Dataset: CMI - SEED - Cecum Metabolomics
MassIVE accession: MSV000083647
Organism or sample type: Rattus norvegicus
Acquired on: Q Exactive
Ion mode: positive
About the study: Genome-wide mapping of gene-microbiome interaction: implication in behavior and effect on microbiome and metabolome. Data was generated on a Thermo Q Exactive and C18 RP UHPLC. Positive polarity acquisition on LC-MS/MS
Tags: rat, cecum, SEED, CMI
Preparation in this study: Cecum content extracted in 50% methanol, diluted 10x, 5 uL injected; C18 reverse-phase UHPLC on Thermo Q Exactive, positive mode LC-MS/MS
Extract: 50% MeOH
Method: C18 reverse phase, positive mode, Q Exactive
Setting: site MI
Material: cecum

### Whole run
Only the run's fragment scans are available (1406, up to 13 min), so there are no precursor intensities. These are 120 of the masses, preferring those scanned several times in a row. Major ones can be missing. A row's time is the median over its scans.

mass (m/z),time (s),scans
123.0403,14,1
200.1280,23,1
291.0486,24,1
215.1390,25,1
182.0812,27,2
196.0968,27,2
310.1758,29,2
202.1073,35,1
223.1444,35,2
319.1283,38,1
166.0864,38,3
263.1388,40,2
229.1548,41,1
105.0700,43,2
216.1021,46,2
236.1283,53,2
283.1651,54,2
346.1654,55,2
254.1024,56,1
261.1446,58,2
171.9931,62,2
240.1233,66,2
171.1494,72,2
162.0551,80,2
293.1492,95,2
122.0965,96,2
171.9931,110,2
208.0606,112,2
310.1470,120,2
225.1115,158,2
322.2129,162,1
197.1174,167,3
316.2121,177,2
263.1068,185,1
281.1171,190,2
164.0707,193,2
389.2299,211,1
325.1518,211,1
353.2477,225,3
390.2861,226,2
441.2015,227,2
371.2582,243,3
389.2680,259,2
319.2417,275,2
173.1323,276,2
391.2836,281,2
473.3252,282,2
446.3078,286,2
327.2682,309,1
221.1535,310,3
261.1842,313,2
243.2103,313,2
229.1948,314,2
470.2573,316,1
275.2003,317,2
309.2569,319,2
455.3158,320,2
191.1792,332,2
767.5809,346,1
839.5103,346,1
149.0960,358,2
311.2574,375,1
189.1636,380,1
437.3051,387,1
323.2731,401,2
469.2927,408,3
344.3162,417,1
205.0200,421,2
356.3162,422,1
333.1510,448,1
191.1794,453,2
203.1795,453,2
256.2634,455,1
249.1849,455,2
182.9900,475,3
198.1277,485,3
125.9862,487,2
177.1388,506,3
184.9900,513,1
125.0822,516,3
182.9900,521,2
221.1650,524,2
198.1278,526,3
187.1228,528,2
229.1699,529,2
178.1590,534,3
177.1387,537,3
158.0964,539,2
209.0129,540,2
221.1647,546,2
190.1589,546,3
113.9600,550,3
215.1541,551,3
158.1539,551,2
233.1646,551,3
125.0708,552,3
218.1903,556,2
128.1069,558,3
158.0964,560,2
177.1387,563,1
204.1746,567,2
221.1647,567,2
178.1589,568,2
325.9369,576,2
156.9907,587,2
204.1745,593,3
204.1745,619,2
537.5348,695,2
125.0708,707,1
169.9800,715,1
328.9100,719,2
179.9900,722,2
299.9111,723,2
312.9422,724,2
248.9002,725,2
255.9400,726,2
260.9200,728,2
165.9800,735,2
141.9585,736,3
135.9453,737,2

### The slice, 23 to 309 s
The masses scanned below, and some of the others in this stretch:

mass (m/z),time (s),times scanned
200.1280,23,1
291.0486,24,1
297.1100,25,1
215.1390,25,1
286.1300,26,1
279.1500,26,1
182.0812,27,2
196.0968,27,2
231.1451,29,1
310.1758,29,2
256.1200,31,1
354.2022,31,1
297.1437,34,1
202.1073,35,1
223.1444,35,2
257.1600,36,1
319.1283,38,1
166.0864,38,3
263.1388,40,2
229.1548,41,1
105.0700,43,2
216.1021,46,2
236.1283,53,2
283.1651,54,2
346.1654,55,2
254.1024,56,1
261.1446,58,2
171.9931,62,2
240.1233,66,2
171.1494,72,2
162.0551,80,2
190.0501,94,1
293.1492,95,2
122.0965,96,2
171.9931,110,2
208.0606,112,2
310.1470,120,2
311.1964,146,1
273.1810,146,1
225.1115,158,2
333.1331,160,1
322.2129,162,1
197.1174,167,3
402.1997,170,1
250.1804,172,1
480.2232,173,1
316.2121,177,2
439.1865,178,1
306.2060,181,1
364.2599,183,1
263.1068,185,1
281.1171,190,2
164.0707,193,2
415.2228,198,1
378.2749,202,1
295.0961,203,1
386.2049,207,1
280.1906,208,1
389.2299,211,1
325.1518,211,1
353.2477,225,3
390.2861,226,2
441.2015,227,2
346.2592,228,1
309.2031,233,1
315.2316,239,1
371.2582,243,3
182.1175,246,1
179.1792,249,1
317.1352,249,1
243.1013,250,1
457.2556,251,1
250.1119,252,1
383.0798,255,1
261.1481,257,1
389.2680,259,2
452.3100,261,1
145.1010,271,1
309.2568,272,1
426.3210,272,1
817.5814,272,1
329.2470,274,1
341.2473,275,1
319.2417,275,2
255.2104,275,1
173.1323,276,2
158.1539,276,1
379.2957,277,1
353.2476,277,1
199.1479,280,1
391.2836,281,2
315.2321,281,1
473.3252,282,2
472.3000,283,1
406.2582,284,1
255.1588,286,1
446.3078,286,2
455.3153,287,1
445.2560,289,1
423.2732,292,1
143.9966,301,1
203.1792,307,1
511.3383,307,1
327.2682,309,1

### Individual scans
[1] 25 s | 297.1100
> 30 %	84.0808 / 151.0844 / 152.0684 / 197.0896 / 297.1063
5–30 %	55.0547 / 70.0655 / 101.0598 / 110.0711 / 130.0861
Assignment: Fragments with one fitting formula: 130.0861 C6H12NO2+, 110.0711 C5H8N3+, 101.0598 C5H9O2+, 84.0808 C5H10N+, 70.0655 C4H8N+, 55.0547 C4H7+. No formula scored well. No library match.

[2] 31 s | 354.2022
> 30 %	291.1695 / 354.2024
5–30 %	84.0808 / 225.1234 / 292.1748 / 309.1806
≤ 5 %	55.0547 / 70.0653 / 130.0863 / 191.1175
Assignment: Tentative composition C17H28N3O5+. Confidence 0.64.
Annotated peaks: m/z 55.0547 C4H7+; m/z 70.0653 C4H8N+; m/z 84.0808 C5H10N+; m/z 130.0863 C6H12NO2+; m/z 191.1175 C11H15N2O+ (C6H13NO4 lost); m/z 225.1234 C11H17N2O3+ (C6H11NO2 lost); m/z 291.1695 C16H23N2O3+ (CH5NO2 lost); m/z 309.1806 C16H25N2O4+ (CH3NO lost); m/z 354.2024 C17H28N3O5+ precursor

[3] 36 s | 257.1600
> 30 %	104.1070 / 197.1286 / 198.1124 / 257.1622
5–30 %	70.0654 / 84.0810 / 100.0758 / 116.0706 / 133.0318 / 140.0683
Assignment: C11H21N4O3+; most likely C11H20N4O3 as [M+H]+. No structure assigned. Confidence 0.94. Likely class: Carboxylic acids and derivatives.
Annotated peaks: m/z 70.0654 C4H8N+ (C7H13N3O3 lost); m/z 84.0810 C5H10N+ (C6H11N3O3 lost); m/z 100.0758 C5H10NO+ (C6H11N3O2 lost); m/z 104.1070 C5H14NO+ (C6H7N3O2 lost); m/z 116.0706 C5H10NO2+ (C6H11N3O lost); m/z 140.0683 C5H8N4O+•; m/z 197.1286 C10H17N2O2+ (CH4N2O lost); m/z 198.1124 C10H16NO3+ (CH5N3 lost); m/z 257.1622 C11H21N4O3+ precursor
Ranked candidates for C11H20N4O3 [M+H]+: N=C(N)NCCCCC(=O)N1CCCC1C(=O)O (in silico): 16%; none of these: 84%

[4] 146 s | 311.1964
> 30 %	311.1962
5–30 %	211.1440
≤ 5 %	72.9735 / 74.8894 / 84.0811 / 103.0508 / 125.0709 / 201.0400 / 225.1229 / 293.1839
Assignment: Tentative composition C16H27N2O4+. Confidence 0.60.
Annotated peaks: m/z 84.0811 C5H10N+; m/z 103.0508 C3H7N2O2+; m/z 125.0709 C6H9N2O+ (C10H18O3 lost); m/z 211.1440 C11H19N2O2+ (C5H8O2 lost); m/z 225.1229 C11H17N2O3+ (C5H10O lost); m/z 311.1962 C16H27N2O4+ precursor

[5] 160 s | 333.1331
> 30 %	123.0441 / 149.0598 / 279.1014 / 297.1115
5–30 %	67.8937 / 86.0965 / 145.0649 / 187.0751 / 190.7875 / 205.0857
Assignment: The ion is C18H21O6+. Confidence 1.00.
Annotated peaks: m/z 123.0441 C7H7O2+; m/z 145.0649 C10H9O+ (C8H12O5 lost); m/z 149.0598 C9H9O2+ (C9H12O4 lost); m/z 187.0751 C12H11O2+ (C6H10O4 lost); m/z 205.0857 C12H13O3+ (C6H8O3 lost); m/z 279.1014 C18H15O3+ (3 H2O lost); m/z 297.1115 C18H17O4+ (2 H2O lost)

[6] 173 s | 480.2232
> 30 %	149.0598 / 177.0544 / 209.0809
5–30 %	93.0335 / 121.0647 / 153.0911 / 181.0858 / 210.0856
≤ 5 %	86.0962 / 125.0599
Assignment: C24H34NO9+; most likely C24H30O9 as [M+NH4]+. No structure assigned. Confidence 0.96.
Annotated peaks: m/z 93.0335 C6H5O+; m/z 121.0647 C8H9O+; m/z 125.0599 C7H9O2+; m/z 149.0598 C9H9O2+; m/z 153.0911 C9H13O2+; m/z 177.0544 C10H9O3+; m/z 181.0858 C10H13O3+; m/z 209.0809 C11H13O4+

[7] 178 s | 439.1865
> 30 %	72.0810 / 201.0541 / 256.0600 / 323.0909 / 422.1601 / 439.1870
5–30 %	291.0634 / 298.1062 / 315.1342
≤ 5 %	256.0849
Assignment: Tentative composition C24H27N2O6+. Confidence 0.88.
Annotated peaks: m/z 72.0810 C4H10N+; m/z 201.0541 C12H9O3+; m/z 256.0600 C14H10NO4+ (C10H17NO2 lost); m/z 298.1062 C17H16NO4+ (C7H11NO2 lost); m/z 315.1342 C17H19N2O4+ (C7H8O2 lost); m/z 323.0909 C19H15O5+ (C5H12N2O lost); m/z 422.1601 C24H24NO6+ (NH3 lost); m/z 439.1870 C24H27N2O6+ precursor

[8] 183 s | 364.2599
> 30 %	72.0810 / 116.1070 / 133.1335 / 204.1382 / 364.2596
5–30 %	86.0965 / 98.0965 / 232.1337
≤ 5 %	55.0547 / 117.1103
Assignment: C20H34N3O3+; most likely C20H33N3O3 as [M+H]+. No structure assigned. Confidence 0.88.
Annotated peaks: m/z 72.0810 C4H10N+; m/z 86.0965 C5H12N+; m/z 98.0965 C6H12N+; m/z 116.1070 C6H14NO+; m/z 133.1335 C6H17N2O+; m/z 204.1382 C13H18NO+ (C7H16N2O2 lost); m/z 232.1337 C14H18NO2+ (C6H16N2O lost); m/z 364.2596 C20H34N3O3+ precursor

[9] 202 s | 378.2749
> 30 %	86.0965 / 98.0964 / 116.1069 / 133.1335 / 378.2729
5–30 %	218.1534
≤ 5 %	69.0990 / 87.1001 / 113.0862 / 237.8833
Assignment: C21H36N3O3+; most likely C21H35N3O3 as [M+H]+. No structure assigned. Confidence 0.98.
Annotated peaks: m/z 86.0965 C5H12N+; m/z 98.0964 C6H12N+; m/z 116.1069 C6H14NO+; m/z 133.1335 C6H17N2O+; m/z 218.1534 C14H20NO+ (C7H16N2O2 lost); m/z 378.2729 C21H36N3O3+ precursor

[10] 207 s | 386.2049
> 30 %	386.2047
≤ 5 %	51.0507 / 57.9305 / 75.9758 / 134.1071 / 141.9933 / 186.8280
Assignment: Tentative composition C19H29N3NaO4+. This ion alone may not settle the call.

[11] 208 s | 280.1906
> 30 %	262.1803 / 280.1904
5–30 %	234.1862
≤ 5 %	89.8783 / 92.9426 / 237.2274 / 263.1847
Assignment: The ion is C16H26NO3+. Confidence 0.98.
Annotated peaks: m/z 234.1862 C15H24NO+ (CH2O2 lost); m/z 262.1803 C16H24NO2+ (H2O lost); m/z 280.1904 C16H26NO3+ precursor
Ranked candidates for C16H25NO3 [M+H]+: CC1CC2CC(=O)C3CCC[N+]4([O-])CCCC2(O)C34C1: 14%; CC(C)C1C2C(=O)OC1C1(O)N(C)CC3CCC2C31C: 6%; CC1C[N+]2([O-])CCCC23CCC2CCC(=O)CC23C1O: 5%; none of these: 75%

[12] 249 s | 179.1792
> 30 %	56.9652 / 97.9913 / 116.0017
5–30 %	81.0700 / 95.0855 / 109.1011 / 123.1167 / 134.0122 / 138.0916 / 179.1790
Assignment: The ion is C13H23+. Some main peaks are unassigned, so the spectrum may be mixed.

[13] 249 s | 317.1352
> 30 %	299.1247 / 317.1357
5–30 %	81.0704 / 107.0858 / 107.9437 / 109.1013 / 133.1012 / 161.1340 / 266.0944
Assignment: Tentative composition C16H22NaO5+. Confidence 0.71.
Annotated peaks: m/z 81.0704 C6H9+; m/z 107.0858 C8H11+; m/z 109.1013 C8H13+; m/z 133.1012 C10H13+ (C6H9NaO5 lost); m/z 299.1247 C16H20NaO4+ (H2O lost); m/z 317.1357 C16H22NaO5+ precursor

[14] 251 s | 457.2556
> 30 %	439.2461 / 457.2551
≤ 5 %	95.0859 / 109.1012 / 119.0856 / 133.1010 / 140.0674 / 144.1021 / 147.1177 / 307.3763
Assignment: Tentative composition C25H38NaO6+. Confidence 0.68.
Annotated peaks: m/z 95.0859 C7H11+; m/z 109.1012 C8H13+; m/z 119.0856 C9H11+; m/z 133.1010 C10H13+; m/z 147.1177 C11H15+; m/z 439.2461 C25H36NaO5+ (H2O lost); m/z 457.2551 C25H38NaO6+ precursor

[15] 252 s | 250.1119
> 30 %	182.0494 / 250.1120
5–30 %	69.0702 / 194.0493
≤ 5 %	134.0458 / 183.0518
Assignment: The ion is C11H16N5S+. Confidence 1.00.
Annotated peaks: m/z 69.0702 C5H9+ (C6H7N5S lost); m/z 182.0494 C6H8N5S+ (C5H8 lost); m/z 194.0493 C7H8N5S+ (C4H8 lost); m/z 250.1120 C11H16N5S+ precursor

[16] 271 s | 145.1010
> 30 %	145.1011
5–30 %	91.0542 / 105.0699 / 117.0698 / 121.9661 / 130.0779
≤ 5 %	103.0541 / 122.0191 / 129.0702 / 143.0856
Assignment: The ion is C11H13+. Confidence 1.00.
Annotated peaks: m/z 91.0542 C7H7+ (C4H6 lost); m/z 103.0541 C8H7+ (C3H6 lost); m/z 105.0699 C8H9+ (C3H4 lost); m/z 117.0698 C9H9+ (C2H4 lost); m/z 129.0702 C10H9+ (CH4 lost); m/z 130.0779 C10H10+•; m/z 145.1011 C11H13+ precursor

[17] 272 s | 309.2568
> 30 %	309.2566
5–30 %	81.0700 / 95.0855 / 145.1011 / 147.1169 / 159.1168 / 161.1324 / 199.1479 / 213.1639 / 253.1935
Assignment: The ion is C23H33+. May be an in-source fragment. Confidence 0.96.
Annotated peaks: m/z 81.0700 C6H9+; m/z 95.0855 C7H11+; m/z 145.1011 C11H13+ (C12H20 lost); m/z 147.1169 C11H15+ (C12H18 lost); m/z 159.1168 C12H15+ (C11H18 lost); m/z 161.1324 C12H17+ (C11H16 lost); m/z 199.1479 C15H19+ (C8H14 lost); m/z 213.1639 C16H21+ (C7H12 lost); m/z 309.2566 C23H33+ precursor

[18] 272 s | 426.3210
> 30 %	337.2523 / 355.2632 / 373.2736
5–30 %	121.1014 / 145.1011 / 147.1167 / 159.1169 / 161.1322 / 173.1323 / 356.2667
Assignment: Tentative: cholic acid (C24H40O5, [M+NH4]+), CC(CCC(=O)O)C1CCC2C3C(O)CC4CC(O)CCC4(C)C3CC(O)C12C, or a close isomer. Class: Lipids and lipid-like molecules / Steroids and steroid derivatives.
Annotated peaks: m/z 121.1014 C9H13+; m/z 145.1011 C11H13+; m/z 147.1167 C11H15+; m/z 159.1169 C12H15+; m/z 161.1322 C12H17+; m/z 173.1323 C13H17+; m/z 337.2523 C24H33O+; m/z 355.2632 C24H35O2+; m/z 373.2736 C24H37O3+ (2 H2O + NH3 lost)

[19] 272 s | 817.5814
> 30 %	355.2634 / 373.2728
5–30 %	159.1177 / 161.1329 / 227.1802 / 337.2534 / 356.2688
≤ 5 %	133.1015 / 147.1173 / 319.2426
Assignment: Elutes with scan 18, and together they fit one molecule, C24H40O5, as [M+NH4]+ there and [2M+H]+ here. So this ion is probably C48H81O10+.
Annotated peaks: m/z 133.1015 C10H13+; m/z 147.1173 C11H15+; m/z 159.1177 C12H15+; m/z 161.1329 C12H17+; m/z 227.1802 C17H23+; m/z 319.2426 C24H31+; m/z 337.2534 C24H33O+; m/z 355.2634 C24H35O2+; m/z 373.2728 C24H37O3+

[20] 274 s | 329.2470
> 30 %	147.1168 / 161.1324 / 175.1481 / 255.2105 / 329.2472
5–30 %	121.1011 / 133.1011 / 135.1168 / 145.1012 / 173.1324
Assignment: The ion is C22H33O2+. Confidence 1.00. Likely class: Steroids and steroid derivatives.
Annotated peaks: m/z 121.1011 C9H13+; m/z 133.1011 C10H13+ (C12H20O2 lost); m/z 135.1168 C10H15+ (C12H18O2 lost); m/z 145.1012 C11H13+ (C11H20O2 lost); m/z 147.1168 C11H15+ (C11H18O2 lost); m/z 161.1324 C12H17+ (C10H16O2 lost); m/z 173.1324 C13H17+ (C9H16O2 lost); m/z 175.1481 C13H19+ (C9H14O2 lost); m/z 255.2105 C19H27+ (C3H6O2 lost); m/z 329.2472 C22H33O2+ precursor

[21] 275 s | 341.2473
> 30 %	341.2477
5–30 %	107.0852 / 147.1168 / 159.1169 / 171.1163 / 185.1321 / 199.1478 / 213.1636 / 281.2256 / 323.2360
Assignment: C23H33O2+; most likely C23H36O4 as [M+H-2H2O]+. No structure assigned. Confidence 0.84. Likely class: Steroids and steroid derivatives.
Annotated peaks: m/z 107.0852 C8H11+; m/z 147.1168 C11H15+ (C12H18O2 lost); m/z 159.1169 C12H15+ (C11H18O2 lost); m/z 171.1163 C13H15+ (C10H18O2 lost); m/z 185.1321 C14H17+ (C9H16O2 lost); m/z 199.1478 C15H19+ (C8H14O2 lost); m/z 213.1636 C16H21+ (C7H12O2 lost); m/z 281.2256 C21H29+ (C2H4O2 lost); m/z 323.2360 C23H31O+ (H2O lost); m/z 341.2477 C23H33O2+ precursor
Ranked candidates for C23H36O4 [M+H-2H2O]+: CC(CC(=O)O)C1CCC2C3C=CC4CC(O)CCC4(C)C3CC(O)C12C: 8%; CC(CC(=O)O)C1C=CC2C3C(O)CC4CC(O)CCC4(C)C3CCC12C (in silico): 3%; none of these: 89%

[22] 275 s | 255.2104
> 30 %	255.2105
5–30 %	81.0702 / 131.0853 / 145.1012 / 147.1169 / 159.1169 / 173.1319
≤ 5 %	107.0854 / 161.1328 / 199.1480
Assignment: The ion is C19H27+. Confidence 1.00. Likely class: Steroids and steroid derivatives.
Annotated peaks: m/z 81.0702 C6H9+ (C13H18 lost); m/z 107.0854 C8H11+ (C11H16 lost); m/z 131.0853 C10H11+ (C9H16 lost); m/z 145.1012 C11H13+ (C8H14 lost); m/z 147.1169 C11H15+ (C8H12 lost); m/z 159.1169 C12H15+ (C7H12 lost); m/z 161.1328 C12H17+ (C7H10 lost); m/z 173.1319 C13H17+ (C6H10 lost); m/z 199.1480 C15H19+ (C4H8 lost); m/z 255.2105 C19H27+ precursor
Ranked candidates for C19H30O2 [M+H-2H2O]+: CC12C=CCC1C1C(O)CC3CC(O)CCC3(C)C1CC2: 10%; none of these: 90%

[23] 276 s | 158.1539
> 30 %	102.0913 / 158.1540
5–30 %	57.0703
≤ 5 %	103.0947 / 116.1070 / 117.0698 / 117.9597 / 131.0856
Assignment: C9H20NO+; most likely C9H19NO as [M+H]+. No structure assigned. Confidence 0.98.
Annotated peaks: m/z 57.0703 C4H9+ (C5H11NO lost); m/z 102.0913 C5H12NO+ (C4H8 lost); m/z 158.1540 C9H20NO+ precursor

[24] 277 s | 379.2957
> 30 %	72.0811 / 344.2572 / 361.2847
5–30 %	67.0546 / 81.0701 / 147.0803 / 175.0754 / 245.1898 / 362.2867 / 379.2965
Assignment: C22H39N2O3+; most likely C22H38N2O3 as [M+H]+. No structure assigned. Confidence 0.90.
Annotated peaks: m/z 67.0546 C5H7+; m/z 72.0811 C4H10N+; m/z 81.0701 C6H9+; m/z 147.0803 C10H11O+; m/z 175.0754 C11H11O2+; m/z 245.1898 C17H25O+ (C5H14N2O2 lost); m/z 344.2572 C22H34NO2+ (H2O + NH3 lost); m/z 361.2847 C22H37N2O2+ (H2O lost); m/z 379.2965 C22H39N2O3+ precursor

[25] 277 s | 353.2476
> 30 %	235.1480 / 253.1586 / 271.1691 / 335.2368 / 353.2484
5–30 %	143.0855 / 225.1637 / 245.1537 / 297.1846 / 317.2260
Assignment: The ion is C24H33O2+. Confidence 0.99. Likely class: Steroids and steroid derivatives.
Annotated peaks: m/z 143.0855 C11H11+; m/z 225.1637 C17H21+ (C7H12O2 lost); m/z 235.1480 C18H19+ (C6H14O2 lost); m/z 245.1537 C16H21O2+ (C8H12 lost); m/z 253.1586 C18H21O+ (C6H12O lost); m/z 271.1691 C18H23O2+ (C6H10 lost); m/z 297.1846 C20H25O2+ (C4H8 lost); m/z 317.2260 C24H29+ (2 H2O lost); m/z 335.2368 C24H31O+ (H2O lost); m/z 353.2484 C24H33O2+ precursor

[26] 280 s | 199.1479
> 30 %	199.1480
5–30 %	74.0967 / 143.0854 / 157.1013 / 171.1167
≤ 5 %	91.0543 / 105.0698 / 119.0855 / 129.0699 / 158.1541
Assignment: The ion is C15H19+. Confidence 1.00.
Annotated peaks: m/z 91.0543 C7H7+ (C8H12 lost); m/z 105.0698 C8H9+ (C7H10 lost); m/z 119.0855 C9H11+ (C6H8 lost); m/z 129.0699 C10H9+ (C5H10 lost); m/z 143.0854 C11H11+ (C4H8 lost); m/z 157.1013 C12H13+ (C3H6 lost); m/z 171.1167 C13H15+ (C2H4 lost); m/z 199.1480 C15H19+ precursor

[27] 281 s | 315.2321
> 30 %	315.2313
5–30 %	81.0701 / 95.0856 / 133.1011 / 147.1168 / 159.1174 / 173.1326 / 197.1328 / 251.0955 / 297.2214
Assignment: The ion is C21H31O2+. Confidence 1.00. Likely class: Steroids and steroid derivatives.
Annotated peaks: m/z 81.0701 C6H9+; m/z 95.0856 C7H11+; m/z 133.1011 C10H13+ (C11H18O2 lost); m/z 147.1168 C11H15+ (C10H16O2 lost); m/z 159.1174 C12H15+ (C9H16O2 lost); m/z 173.1326 C13H17+ (C8H14O2 lost); m/z 197.1328 C15H17+ (C6H14O2 lost); m/z 297.2214 C21H29O+ (H2O lost); m/z 315.2313 C21H31O2+ precursor
Ranked candidates: Alfaxalone, CC(=O)C1CCC2C3CCC4CC(O)CCC4(C)C3C(=O)CC12C as [M+H-H2O]+: 23%; 5beta-dihydrodeoxycorticosterone, CC12CCC(=O)CC1CCC1C2CCC2(C)C(C(=O)CO)CCC12 as [M+H-H2O]+: 15%; 16-Dehydropregnenolone, CC(=O)C1=CCC2C3CC=C4CC(O)CCC4(C)C3CCC12C as [M+H]+: 9%; Tetrahydrocorticosterone, CC12CC(O)C3C(CCC4CC(O)CCC43C)C1CCC2C(=O)CO as [M+H-2H2O]+: 8%; none of these: 45%

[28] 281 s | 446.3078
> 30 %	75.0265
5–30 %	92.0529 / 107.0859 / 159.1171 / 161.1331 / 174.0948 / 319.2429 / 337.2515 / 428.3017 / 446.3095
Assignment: Tentative composition C27H44NO2S+. Confidence 0.72.
Annotated peaks: m/z 75.0265 C3H7S+; m/z 92.0529 C3H10NS+; m/z 107.0859 C8H11+; m/z 159.1171 C12H15+; m/z 161.1331 C12H17+; m/z 174.0948 C8H16NOS+; m/z 319.2429 C24H31+; m/z 337.2515 C24H33O+; m/z 446.3095 C27H44NO2S+ precursor
Ranked candidates: CSCCNC(=O)CCC(C)C1CCC2C3C(O)C(O)C4CC(O)CCC4(C)C3CCC12C as [M+H-2H2O]+: 17%; CSCCNC(=O)CCC(C)C1CCC2C3C(O)CC4CC(=O)CCC4(C)C3CCC12C as [M+H-H2O]+ (in silico): 6%; none of these: 77%

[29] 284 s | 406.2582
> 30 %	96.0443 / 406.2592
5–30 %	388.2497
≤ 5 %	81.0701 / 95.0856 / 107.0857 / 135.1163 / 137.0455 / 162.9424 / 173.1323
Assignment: The ion is C23H36NO5+. Confidence 0.98.
Annotated peaks: m/z 81.0701 C6H9+; m/z 95.0856 C7H11+; m/z 96.0443 C5H6NO+; m/z 107.0857 C8H11+; m/z 135.1163 C10H15+; m/z 173.1323 C13H17+; m/z 388.2497 C23H34NO4+ (H2O lost); m/z 406.2592 C23H36NO5+ precursor

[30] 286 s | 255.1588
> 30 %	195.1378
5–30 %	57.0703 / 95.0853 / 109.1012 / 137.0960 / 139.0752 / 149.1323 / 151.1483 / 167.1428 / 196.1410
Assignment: C14H23O4+; most likely C14H22O4 as [M+H]+. No structure assigned. Confidence 0.90.
Annotated peaks: m/z 57.0703 C4H9+ (C10H14O4 lost); m/z 95.0853 C7H11+ (C7H12O4 lost); m/z 109.1012 C8H13+ (C6H10O4 lost); m/z 137.0960 C9H13O+ (C5H10O3 lost); m/z 139.0752 C8H11O2+ (C6H12O2 lost); m/z 149.1323 C11H17+ (C3H6O4 lost); m/z 151.1483 C11H19+ (C3H4O4 lost); m/z 167.1428 C11H19O+ (C3H4O3 lost); m/z 195.1378 C12H19O2+ (C2H4O2 lost)

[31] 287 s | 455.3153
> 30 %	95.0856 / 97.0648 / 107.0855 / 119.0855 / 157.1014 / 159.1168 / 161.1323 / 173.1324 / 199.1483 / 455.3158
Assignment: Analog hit: enoxolone | CC1(C(=O)O)CCC2(C)CCC3(C)C(=CC(=O)C4C5(C)CCC(O)C(C)(C)C5CCC43C)C2C1 | [M+H-H2O]+ | delta +1.9793 | +O -CH2. That gives C29H43O4+. The scaffold is a hypothesis.
Annotated peaks: m/z 95.0856 C7H11+; m/z 97.0648 C6H9O+; m/z 107.0855 C8H11+; m/z 119.0855 C9H11+; m/z 157.1014 C12H13+; m/z 159.1168 C12H15+; m/z 161.1323 C12H17+; m/z 173.1324 C13H17+; m/z 199.1483 C15H19+; m/z 455.3158 C29H43O4+ precursor

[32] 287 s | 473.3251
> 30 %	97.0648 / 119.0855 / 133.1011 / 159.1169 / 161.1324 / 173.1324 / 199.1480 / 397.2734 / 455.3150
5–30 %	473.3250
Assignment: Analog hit: Asiatic Acid | CC1CCC2(C(=O)O)CCC3(C)C(=CCC4C5(C)CC(O)C(O)C(C)(CO)C5CCC43C)C2C1C | [M+H-H2O]+ | delta +1.9793 | +O -CH2. That gives C29H45O5+. The scaffold is a hypothesis.
Annotated peaks: m/z 97.0648 C6H9O+; m/z 119.0855 C9H11+; m/z 133.1011 C10H13+; m/z 159.1169 C12H15+; m/z 161.1324 C12H17+; m/z 173.1324 C13H17+; m/z 199.1480 C15H19+; m/z 455.3150 C29H43O4+ (H2O lost); m/z 473.3250 C29H45O5+ precursor

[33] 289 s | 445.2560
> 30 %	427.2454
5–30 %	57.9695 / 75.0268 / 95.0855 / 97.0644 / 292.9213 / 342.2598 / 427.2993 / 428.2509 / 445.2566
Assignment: C24H38NaO6+; most likely C24H38O6 as [M+Na]+. No structure assigned. Confidence 0.92.
Annotated peaks: m/z 95.0855 C7H11+; m/z 97.0644 C6H9O+; m/z 427.2454 C24H36NaO5+ (H2O lost); m/z 445.2566 C24H38NaO6+ precursor

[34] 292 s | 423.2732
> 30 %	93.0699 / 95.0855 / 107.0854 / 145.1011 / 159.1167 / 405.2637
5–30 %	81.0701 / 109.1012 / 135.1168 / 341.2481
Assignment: Elutes with scan 33, and the two masses fit one molecule, C24H38O6, as [M+Na]+ there and [M+H]+ here. So this ion is probably C24H39O6+.
Annotated peaks: m/z 81.0701 C6H9+; m/z 93.0699 C7H9+; m/z 95.0855 C7H11+; m/z 107.0854 C8H11+; m/z 109.1012 C8H13+; m/z 135.1168 C10H15+; m/z 145.1011 C11H13+; m/z 159.1167 C12H15+; m/z 341.2481 C23H33O2+; m/z 405.2637 C24H37O5+ (H2O lost)

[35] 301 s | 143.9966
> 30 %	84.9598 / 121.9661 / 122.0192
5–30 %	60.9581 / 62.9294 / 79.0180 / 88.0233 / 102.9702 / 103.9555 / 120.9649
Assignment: Fragments with one fitting formula: 79.0180 C5H3O+. No formula scored well. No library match.

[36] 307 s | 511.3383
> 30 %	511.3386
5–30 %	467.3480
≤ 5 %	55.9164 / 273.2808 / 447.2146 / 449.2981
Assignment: C30H48NaO5+; most likely C30H48O5 as [M+Na]+. No structure assigned. Confidence 0.91. Likely class: Prenol lipids.
Annotated peaks: m/z 467.3480 C29H48NaO3+ (CO2 lost); m/z 511.3386 C30H48NaO5+ precursor
Ranked candidates for C30H48O5 [M+Na]+: euscaphic acid, CC1CCC2(C(=O)O)CCC3(C)C(=CCC4C5(C)CC(O)C(O)C(C)(C)C5CCC43C)C2C1(C)O: 26%; Asiatic Acid, CC1CCC2(C(=O)O)CCC3(C)C(=CCC4C5(C)CC(O)C(O)C(C)(CO)C5CCC43C)C2C1C: 22%; bayogenin, CC1(C)CCC2(C(=O)O)CCC3(C)C(=CCC4C5(C)CC(O)C(O)C(C)(CO)C5CCC43C)C2C1: 6%; arjunic acid, CC1(C)CCC2(C(=O)O)CCC3(C)C(=CCC4C5(C)CC(O)C(O)C(C)(C)C5CCC43C)C2C1O: 5%; none of these: 41%

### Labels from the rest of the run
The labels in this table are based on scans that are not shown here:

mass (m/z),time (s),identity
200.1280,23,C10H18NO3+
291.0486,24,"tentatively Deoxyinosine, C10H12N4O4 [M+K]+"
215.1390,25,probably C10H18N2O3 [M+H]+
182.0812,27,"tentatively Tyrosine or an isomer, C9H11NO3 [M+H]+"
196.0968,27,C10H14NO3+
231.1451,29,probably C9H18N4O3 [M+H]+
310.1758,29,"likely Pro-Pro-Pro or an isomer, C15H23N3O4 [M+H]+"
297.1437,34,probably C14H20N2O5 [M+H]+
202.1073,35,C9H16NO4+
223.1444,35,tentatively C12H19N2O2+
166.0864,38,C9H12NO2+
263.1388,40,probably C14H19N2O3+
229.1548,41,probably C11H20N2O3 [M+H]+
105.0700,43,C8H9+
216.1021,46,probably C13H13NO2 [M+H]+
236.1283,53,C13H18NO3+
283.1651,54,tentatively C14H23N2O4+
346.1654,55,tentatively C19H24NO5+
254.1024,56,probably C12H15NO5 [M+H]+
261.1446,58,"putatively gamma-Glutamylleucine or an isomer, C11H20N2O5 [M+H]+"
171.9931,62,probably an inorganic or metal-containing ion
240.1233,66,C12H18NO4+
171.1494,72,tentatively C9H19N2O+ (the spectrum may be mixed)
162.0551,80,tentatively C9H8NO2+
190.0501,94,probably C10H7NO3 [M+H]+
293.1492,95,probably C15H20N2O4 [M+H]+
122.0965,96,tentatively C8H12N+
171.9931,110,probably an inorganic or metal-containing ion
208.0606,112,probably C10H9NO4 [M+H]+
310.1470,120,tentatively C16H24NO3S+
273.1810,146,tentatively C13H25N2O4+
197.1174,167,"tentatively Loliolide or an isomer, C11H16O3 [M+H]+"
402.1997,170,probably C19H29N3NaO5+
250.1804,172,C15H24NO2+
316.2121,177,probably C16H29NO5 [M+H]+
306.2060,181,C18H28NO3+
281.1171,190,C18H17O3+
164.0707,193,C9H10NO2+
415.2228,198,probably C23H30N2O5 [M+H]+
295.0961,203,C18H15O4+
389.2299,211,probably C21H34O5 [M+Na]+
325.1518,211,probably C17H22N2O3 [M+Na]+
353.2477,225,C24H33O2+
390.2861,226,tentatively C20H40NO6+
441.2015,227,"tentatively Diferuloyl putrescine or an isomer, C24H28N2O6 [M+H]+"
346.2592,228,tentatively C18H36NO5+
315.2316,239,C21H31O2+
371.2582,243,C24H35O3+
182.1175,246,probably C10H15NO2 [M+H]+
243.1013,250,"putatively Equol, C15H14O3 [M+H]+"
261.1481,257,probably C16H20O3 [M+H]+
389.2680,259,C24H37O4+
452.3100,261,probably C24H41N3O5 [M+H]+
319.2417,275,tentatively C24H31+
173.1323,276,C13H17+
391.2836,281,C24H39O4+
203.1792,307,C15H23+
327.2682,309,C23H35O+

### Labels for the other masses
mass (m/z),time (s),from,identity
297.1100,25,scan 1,unlabelled
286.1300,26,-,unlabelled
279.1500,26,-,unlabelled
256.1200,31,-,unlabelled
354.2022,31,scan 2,tentatively C17H28N3O5+
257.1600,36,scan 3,probably C11H20N4O3 [M+H]+
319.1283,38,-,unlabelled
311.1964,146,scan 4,tentatively C16H27N2O4+
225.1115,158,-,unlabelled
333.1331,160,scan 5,C18H21O6+
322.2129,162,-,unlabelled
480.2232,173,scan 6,probably C24H30O9 [M+NH4]+
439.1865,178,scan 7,tentatively C24H27N2O6+
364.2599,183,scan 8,probably C20H33N3O3 [M+H]+
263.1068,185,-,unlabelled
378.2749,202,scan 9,probably C21H35N3O3 [M+H]+
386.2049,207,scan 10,tentatively C19H29N3NaO4+
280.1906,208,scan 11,C16H26NO3+
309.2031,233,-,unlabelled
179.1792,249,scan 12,probably C13H23+ (the spectrum may be mixed)
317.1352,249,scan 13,tentatively C16H22NaO5+
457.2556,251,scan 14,tentatively C25H38NaO6+
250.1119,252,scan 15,C11H16N5S+
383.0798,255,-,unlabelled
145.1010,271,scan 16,C11H13+
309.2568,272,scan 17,probably C23H33+
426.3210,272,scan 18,"tentatively cholic acid or an isomer, C24H40O5 [M+NH4]+"
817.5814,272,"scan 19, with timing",probably [2M+H]+ of the molecule that gives 426.3210 (tentatively cholic acid or an isomer)
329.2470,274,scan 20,C22H33O2+
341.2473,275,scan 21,probably C23H36O4 [M+H-2H2O]+
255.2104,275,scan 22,C19H27+
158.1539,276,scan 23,probably C9H19NO [M+H]+
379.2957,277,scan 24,probably C22H38N2O3 [M+H]+
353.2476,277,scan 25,C24H33O2+
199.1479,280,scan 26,C15H19+
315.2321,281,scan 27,C21H31O2+
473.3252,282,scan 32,C29H45O5+
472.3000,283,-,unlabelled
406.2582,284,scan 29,C23H36NO5+
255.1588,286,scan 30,probably C14H22O4 [M+H]+
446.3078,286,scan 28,tentatively C27H44NO2S+
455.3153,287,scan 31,C29H43O4+
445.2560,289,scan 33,probably C24H38O6 [M+Na]+
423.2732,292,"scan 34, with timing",probably [M+H]+ of the molecule that gives 445.2560 (C24H38O6)
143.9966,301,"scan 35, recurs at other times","unlabelled (perhaps background, or a peak's tail)"
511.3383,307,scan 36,probably C30H48O5 [M+Na]+

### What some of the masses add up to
- At 272 s, 2 masses probably come from one molecule, tentatively cholic acid or an isomer (C24H40O5): 426.3210 [M+NH4]+ and 817.5814 [2M+H]+.
- At 289 s, 2 masses probably come from one molecule, C24H38O6: 445.2560 [M+Na]+ and 423.2732 [M+H]+.